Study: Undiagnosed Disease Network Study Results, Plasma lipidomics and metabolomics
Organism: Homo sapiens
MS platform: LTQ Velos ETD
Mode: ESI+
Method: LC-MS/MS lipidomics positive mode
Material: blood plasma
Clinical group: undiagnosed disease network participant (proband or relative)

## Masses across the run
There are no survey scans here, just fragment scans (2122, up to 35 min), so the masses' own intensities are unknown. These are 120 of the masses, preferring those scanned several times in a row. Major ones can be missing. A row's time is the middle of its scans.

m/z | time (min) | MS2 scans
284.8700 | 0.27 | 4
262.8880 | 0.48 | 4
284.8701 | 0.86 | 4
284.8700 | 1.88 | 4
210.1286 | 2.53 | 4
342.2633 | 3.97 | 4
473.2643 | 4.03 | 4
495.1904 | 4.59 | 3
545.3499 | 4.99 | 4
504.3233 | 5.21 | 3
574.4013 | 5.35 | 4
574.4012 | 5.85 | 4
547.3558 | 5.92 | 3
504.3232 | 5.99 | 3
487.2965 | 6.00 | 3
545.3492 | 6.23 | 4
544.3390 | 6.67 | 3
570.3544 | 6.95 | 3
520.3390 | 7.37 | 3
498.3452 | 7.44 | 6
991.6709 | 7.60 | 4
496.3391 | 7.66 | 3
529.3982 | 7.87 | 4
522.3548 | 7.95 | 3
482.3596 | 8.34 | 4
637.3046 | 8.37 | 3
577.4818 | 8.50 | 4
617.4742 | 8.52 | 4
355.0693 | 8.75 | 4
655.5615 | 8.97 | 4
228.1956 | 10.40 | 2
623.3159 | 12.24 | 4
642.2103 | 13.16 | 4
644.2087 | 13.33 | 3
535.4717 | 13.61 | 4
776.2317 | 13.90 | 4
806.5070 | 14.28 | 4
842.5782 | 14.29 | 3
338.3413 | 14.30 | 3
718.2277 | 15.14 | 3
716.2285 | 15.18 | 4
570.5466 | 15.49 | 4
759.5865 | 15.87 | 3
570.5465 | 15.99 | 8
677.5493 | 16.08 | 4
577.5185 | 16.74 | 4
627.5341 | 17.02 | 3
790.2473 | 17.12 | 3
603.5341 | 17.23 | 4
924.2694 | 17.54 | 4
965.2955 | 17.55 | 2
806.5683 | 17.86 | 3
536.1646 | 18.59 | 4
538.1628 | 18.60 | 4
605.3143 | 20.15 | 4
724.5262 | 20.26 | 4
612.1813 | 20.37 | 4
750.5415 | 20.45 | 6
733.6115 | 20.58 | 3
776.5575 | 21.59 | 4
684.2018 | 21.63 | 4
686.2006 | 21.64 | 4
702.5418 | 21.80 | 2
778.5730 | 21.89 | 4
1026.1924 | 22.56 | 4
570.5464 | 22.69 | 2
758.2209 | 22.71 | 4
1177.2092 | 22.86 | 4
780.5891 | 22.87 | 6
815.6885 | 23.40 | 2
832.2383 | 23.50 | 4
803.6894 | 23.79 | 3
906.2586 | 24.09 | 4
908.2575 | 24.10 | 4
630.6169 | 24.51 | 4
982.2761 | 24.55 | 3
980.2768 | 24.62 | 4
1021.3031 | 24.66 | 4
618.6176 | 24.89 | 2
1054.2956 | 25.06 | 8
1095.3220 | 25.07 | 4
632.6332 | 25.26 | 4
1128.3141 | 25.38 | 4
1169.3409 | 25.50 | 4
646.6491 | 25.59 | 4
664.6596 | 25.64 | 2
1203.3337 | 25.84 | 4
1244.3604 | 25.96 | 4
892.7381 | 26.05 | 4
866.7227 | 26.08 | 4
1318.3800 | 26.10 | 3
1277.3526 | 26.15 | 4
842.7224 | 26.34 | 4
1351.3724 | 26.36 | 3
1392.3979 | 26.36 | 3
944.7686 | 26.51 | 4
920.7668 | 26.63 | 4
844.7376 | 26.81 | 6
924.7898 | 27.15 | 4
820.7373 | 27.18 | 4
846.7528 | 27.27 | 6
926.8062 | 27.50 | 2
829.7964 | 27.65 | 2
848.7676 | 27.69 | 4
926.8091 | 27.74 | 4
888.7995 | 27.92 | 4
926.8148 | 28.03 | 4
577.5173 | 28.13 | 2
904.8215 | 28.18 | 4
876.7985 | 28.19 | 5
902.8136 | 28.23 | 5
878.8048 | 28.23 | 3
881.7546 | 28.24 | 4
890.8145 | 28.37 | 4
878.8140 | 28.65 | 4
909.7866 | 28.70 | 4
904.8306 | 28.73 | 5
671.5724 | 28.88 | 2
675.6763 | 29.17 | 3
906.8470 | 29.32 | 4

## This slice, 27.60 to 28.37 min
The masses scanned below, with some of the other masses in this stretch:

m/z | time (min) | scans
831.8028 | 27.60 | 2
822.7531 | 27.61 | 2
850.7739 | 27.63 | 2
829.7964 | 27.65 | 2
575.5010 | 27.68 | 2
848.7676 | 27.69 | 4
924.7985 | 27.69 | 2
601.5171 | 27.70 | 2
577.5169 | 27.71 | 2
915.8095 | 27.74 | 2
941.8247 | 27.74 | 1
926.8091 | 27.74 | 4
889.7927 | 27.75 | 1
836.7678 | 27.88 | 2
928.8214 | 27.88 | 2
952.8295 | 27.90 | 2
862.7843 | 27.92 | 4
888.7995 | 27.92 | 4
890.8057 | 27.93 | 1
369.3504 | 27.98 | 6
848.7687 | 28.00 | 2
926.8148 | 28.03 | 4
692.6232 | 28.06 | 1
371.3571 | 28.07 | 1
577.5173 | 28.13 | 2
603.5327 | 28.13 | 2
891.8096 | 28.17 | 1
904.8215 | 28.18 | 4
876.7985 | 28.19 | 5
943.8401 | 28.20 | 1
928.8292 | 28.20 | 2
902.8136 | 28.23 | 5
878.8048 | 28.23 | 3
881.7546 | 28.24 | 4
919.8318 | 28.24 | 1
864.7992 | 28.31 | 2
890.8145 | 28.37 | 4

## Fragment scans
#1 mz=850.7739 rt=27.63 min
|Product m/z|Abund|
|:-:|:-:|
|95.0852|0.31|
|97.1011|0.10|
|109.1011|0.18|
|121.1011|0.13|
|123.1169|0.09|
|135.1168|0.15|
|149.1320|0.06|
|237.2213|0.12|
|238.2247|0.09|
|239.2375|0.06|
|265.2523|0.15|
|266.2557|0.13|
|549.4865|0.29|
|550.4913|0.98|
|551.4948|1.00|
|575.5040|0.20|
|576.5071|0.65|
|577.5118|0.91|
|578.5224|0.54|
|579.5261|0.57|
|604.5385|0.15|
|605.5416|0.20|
Ion formula C53H102NO6+; adduct and structure open. What was isolated is the M+2 isotope of that ion.

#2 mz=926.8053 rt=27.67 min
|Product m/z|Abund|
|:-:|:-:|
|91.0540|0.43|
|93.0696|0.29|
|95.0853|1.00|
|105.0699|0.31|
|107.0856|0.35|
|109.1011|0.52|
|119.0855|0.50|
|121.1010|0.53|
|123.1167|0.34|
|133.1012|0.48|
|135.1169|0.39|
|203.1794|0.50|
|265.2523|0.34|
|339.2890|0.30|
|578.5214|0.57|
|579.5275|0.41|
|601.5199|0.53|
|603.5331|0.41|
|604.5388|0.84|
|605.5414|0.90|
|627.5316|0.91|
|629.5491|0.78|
Best ion formula, uncertain: C59H106NO6+.

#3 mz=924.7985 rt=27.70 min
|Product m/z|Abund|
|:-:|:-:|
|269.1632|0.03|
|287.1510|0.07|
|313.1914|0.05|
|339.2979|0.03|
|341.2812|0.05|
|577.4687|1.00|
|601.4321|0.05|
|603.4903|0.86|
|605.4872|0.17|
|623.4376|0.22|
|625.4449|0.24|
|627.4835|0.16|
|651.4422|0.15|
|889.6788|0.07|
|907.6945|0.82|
Ion formula C59H106NO6+; adduct and structure open. This scan alone may not settle the call.

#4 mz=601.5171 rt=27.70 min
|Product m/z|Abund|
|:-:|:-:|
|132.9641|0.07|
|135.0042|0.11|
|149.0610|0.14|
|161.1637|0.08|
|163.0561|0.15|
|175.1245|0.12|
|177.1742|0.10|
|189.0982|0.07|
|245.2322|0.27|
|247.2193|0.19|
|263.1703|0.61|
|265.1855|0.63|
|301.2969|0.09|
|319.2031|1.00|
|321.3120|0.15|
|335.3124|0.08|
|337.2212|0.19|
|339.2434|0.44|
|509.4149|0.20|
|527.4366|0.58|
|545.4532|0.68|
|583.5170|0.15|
Best ion formula, uncertain: C39H69O4+. Much of the strong signal is not assigned to this ion.

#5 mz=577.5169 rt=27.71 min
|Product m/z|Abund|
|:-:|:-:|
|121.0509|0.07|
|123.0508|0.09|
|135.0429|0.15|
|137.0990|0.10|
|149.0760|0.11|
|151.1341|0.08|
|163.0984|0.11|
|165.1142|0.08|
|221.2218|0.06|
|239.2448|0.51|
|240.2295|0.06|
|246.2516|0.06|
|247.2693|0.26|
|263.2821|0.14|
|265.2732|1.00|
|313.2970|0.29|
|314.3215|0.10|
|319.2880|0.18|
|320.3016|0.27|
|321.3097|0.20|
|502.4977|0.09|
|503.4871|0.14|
Ion formula C37H69O4+; adduct and structure open. This scan alone may not settle the call. Much of the strong signal is not assigned to this ion.

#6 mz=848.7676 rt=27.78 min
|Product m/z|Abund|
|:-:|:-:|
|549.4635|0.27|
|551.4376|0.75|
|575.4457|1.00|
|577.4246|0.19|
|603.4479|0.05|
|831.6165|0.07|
Ion formula C53H102NO6+; adduct and structure open. This scan alone may not settle the call. Much of the strong signal is not assigned to this ion.

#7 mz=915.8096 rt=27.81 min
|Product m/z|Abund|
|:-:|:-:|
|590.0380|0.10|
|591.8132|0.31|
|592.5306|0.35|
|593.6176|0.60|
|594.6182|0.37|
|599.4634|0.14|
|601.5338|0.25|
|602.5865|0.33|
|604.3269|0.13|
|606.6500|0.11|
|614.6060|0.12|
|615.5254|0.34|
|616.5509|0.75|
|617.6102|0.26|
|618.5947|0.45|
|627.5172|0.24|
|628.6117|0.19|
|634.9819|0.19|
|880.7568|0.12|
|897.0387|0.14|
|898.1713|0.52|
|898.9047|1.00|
Best ion formula, uncertain: C57H107N2O6+. Another ion of the same compound would help confirm this.

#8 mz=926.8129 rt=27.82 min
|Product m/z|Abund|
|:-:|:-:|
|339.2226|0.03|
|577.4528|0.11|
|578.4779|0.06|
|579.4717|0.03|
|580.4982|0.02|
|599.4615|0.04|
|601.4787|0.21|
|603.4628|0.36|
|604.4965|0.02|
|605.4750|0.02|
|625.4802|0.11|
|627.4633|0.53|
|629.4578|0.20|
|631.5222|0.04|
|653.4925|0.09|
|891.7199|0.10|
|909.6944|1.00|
Ion formula C59H108NO6+; adduct and structure open. This scan alone may not settle the call. Much of the strong signal is not assigned to this ion.

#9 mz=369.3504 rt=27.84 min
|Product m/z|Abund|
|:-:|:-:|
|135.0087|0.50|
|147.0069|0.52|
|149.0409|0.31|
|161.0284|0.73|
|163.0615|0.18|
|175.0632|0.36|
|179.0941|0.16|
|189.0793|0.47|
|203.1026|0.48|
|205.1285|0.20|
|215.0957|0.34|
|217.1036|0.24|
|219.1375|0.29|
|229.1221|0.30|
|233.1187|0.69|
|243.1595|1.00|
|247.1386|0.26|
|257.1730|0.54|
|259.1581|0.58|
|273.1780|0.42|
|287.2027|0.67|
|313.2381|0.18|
Ion formula C27H45+; adduct and structure open. This scan alone may not settle the call. Much of the strong signal is not assigned to this ion.

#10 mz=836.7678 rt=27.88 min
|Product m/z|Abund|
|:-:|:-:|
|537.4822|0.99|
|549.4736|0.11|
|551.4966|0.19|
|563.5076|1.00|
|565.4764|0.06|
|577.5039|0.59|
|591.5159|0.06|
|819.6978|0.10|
Ion formula C52H102NO6+; adduct and structure open.

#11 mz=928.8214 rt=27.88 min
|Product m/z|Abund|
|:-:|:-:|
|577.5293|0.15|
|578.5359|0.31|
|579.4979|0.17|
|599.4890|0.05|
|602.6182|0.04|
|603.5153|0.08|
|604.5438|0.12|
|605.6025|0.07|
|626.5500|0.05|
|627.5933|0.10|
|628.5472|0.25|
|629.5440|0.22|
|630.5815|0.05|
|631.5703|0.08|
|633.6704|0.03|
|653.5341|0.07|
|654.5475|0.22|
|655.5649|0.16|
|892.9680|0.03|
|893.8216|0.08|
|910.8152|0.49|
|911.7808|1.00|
Best ion formula, uncertain: C59H108NO6+. What was isolated is the M+2 isotope of that ion.

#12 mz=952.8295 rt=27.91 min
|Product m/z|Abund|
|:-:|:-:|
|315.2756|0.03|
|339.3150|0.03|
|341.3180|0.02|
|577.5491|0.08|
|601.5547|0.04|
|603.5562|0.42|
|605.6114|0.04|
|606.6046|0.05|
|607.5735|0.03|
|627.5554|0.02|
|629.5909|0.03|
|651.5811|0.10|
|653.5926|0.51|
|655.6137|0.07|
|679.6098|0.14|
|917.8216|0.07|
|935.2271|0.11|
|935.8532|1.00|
Best ion formula, uncertain: C61H110NO6+. Much of the strong signal is not assigned to this ion.

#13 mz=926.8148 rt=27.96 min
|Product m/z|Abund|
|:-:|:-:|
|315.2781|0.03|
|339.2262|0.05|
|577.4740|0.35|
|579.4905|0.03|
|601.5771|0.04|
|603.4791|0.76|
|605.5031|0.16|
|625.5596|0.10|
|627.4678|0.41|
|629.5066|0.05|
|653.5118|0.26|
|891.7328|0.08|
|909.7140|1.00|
Ion formula C59H108NO6+; adduct and structure open. This scan alone may not settle the call. Much of the strong signal is not assigned to this ion.

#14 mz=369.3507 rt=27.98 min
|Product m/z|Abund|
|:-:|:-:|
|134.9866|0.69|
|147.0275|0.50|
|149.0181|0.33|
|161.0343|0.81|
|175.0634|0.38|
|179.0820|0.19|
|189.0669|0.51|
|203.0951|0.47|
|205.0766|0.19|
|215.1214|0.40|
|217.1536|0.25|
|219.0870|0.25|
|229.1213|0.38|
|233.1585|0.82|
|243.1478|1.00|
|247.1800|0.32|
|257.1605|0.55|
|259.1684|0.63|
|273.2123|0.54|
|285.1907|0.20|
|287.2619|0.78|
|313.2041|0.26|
Ion formula C27H45+; adduct and structure open. This scan alone may not settle the call. Much of the strong signal is not assigned to this ion.

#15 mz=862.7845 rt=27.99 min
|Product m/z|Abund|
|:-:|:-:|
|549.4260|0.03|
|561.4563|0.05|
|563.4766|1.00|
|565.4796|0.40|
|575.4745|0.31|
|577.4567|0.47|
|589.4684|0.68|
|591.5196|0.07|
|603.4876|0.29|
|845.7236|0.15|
Ion formula C54H104NO6+; adduct and structure open. This scan alone may not settle the call. Much of the strong signal is not assigned to this ion.

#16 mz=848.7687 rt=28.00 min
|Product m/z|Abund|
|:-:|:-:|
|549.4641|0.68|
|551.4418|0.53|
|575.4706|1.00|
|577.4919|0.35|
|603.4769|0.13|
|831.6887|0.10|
Ion formula C53H102NO6+; adduct and structure open. This scan alone may not settle the call. Much of the strong signal is not assigned to this ion.

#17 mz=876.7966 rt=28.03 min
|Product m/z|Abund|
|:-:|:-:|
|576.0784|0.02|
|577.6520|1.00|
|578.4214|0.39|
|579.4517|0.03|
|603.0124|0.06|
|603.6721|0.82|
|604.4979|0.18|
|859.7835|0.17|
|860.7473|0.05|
Ion formula C55H106NO6+; adduct and structure open. This scan alone may not settle the call.

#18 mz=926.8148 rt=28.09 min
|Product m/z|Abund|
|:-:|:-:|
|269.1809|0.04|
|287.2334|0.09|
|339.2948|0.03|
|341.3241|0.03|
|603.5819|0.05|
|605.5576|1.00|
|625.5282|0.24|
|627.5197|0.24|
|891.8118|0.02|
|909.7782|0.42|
Best ion formula, uncertain: C59H108NO6+. This scan alone may not settle the call.

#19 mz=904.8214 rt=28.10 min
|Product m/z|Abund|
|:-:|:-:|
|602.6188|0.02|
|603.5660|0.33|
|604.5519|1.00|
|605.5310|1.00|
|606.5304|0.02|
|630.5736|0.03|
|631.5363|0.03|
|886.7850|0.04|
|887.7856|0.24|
Best ion formula, uncertain: C57H108NO6+. What was isolated is the M+2 isotope of that ion.

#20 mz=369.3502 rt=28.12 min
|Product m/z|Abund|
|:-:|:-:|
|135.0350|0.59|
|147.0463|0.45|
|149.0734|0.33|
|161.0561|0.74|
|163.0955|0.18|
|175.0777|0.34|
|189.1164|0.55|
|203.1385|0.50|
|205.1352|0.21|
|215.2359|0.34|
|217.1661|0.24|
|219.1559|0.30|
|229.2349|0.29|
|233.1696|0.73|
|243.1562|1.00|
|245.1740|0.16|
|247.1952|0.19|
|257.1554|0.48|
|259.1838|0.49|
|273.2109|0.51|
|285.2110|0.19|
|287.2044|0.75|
Ion formula C27H45+; adduct and structure open. This scan alone may not settle the call. Much of the strong signal is not assigned to this ion.

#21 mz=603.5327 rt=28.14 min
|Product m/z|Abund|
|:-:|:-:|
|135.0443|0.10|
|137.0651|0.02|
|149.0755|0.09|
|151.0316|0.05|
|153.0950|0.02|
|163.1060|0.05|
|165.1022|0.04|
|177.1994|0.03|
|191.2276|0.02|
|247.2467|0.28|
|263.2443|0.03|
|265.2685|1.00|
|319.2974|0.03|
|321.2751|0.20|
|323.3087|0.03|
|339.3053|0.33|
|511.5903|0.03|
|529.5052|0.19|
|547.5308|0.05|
Best ion formula, uncertain: C39H71O4+. This scan alone may not settle the call. Much of the strong signal is not assigned to this ion.

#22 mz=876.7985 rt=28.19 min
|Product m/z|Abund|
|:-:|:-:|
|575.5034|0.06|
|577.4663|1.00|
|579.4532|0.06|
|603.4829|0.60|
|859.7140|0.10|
Best ion formula, uncertain: C55H106NO6+. This scan alone may not settle the call.

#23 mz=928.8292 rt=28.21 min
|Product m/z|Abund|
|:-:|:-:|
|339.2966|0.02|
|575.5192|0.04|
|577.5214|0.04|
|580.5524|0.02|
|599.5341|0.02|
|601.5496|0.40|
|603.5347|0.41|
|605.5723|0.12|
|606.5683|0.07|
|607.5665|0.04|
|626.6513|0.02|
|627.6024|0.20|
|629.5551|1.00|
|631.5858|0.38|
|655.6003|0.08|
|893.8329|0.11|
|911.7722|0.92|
Ion formula C59H110NO6+; adduct and structure open.

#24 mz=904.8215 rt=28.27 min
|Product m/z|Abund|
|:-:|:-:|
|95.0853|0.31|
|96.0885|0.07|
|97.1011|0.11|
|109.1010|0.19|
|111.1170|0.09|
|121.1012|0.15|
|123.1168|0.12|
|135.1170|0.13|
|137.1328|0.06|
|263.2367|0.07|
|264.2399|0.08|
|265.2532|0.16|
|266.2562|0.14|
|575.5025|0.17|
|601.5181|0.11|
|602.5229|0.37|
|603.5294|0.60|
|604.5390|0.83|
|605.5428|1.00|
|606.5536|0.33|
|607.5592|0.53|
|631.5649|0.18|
Best ion formula, uncertain: C57H108NO6+. What was isolated is the M+2 isotope of that ion.

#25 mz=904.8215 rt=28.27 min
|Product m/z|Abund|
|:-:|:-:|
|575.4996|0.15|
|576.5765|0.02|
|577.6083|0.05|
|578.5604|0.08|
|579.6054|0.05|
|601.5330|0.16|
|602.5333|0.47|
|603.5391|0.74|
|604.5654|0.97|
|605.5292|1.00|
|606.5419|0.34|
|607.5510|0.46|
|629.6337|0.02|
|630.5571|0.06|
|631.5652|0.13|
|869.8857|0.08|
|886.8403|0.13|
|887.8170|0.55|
Ion formula C57H108NO6+; adduct and structure open. What was isolated is the M+2 isotope of that ion.

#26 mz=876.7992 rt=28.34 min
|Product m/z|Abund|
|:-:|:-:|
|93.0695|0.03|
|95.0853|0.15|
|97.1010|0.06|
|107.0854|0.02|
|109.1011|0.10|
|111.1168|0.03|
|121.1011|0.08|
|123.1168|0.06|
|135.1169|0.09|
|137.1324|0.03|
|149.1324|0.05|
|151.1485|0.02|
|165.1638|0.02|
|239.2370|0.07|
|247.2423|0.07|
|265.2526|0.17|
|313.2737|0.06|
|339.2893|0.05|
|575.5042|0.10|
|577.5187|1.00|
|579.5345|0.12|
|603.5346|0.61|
Level 3: TG 52:2 | C55H102O6 | [M+NH4]+.
Peak formulas, by exact mass: 603.5346 C39H71O4+; 579.5345 C37H71O4+; 577.5187 C37H69O4+; 575.5042 C37H67O4+; 339.2893 C21H39O3+; 313.2737 C19H37O3+; 265.2526 C18H33O+; 247.2423 C18H31+; 239.2370 C16H31O+; 149.1324 C11H17+; 135.1169 C10H15+; 123.1168 C9H15+; 121.1011 C9H13+; 109.1011 C8H13+; 97.1010 C7H13+; 95.0853 C7H11+

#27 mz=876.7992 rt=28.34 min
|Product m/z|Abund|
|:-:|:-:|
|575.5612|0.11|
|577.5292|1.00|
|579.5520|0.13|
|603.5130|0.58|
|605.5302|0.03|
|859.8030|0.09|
Ion formula C55H106NO6+; adduct and structure open.

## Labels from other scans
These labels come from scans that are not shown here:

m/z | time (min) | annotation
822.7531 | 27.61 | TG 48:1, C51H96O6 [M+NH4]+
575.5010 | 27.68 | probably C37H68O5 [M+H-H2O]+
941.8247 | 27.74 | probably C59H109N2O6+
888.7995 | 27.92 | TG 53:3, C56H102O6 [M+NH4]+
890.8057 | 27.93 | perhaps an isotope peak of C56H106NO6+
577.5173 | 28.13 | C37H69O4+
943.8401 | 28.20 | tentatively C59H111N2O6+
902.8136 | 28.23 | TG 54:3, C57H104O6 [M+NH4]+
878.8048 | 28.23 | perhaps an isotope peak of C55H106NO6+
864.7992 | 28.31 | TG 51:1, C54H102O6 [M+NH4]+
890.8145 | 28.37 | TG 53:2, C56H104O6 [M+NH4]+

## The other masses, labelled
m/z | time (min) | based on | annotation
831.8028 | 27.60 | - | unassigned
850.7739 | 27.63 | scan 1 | perhaps an isotope peak of C53H102NO6+
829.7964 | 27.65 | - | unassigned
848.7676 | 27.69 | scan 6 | probably C53H102NO6+ (the spectrum may be mixed)
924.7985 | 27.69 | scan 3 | probably C59H106NO6+
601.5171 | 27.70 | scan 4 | tentatively C39H69O4+ (the spectrum may be mixed)
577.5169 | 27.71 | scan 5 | probably C37H69O4+ (the spectrum may be mixed)
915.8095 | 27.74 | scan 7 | tentatively C57H107N2O6+
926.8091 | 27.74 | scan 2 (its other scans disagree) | perhaps an isotope peak of C59H106NO6+
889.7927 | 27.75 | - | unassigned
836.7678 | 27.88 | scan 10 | probably C52H102NO6+
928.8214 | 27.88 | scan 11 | perhaps an isotope peak of C59H108NO6+
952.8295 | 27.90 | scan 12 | tentatively C61H110NO6+ (the spectrum may be mixed)
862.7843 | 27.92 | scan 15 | probably C54H104NO6+ (the spectrum may be mixed)
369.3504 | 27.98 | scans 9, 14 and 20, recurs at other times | probably C27H45+ (the spectrum may be mixed) (perhaps background, or a peak's tail)
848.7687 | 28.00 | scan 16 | probably C53H102NO6+ (the spectrum may be mixed)
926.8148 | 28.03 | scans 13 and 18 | probably C59H108NO6+ (the spectrum may be mixed)
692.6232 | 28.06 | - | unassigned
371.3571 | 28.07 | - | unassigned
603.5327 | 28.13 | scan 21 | tentatively C39H71O4+ (the spectrum may be mixed)
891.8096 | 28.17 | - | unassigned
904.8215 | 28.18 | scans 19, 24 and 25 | perhaps an isotope peak of C57H108NO6+
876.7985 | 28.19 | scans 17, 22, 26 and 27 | TG 52:2, C55H102O6 [M+NH4]+
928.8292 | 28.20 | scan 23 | probably C59H110NO6+
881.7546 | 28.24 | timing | probably [M+Na]+ of the molecule that gives 876.7985 (TG 52:2)
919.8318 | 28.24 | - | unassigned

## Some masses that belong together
- At 28.19 min, 2 masses probably come from one molecule, TG 52:2 (C55H102O6): 876.7985 [M+NH4]+ and 881.7546 [M+Na]+.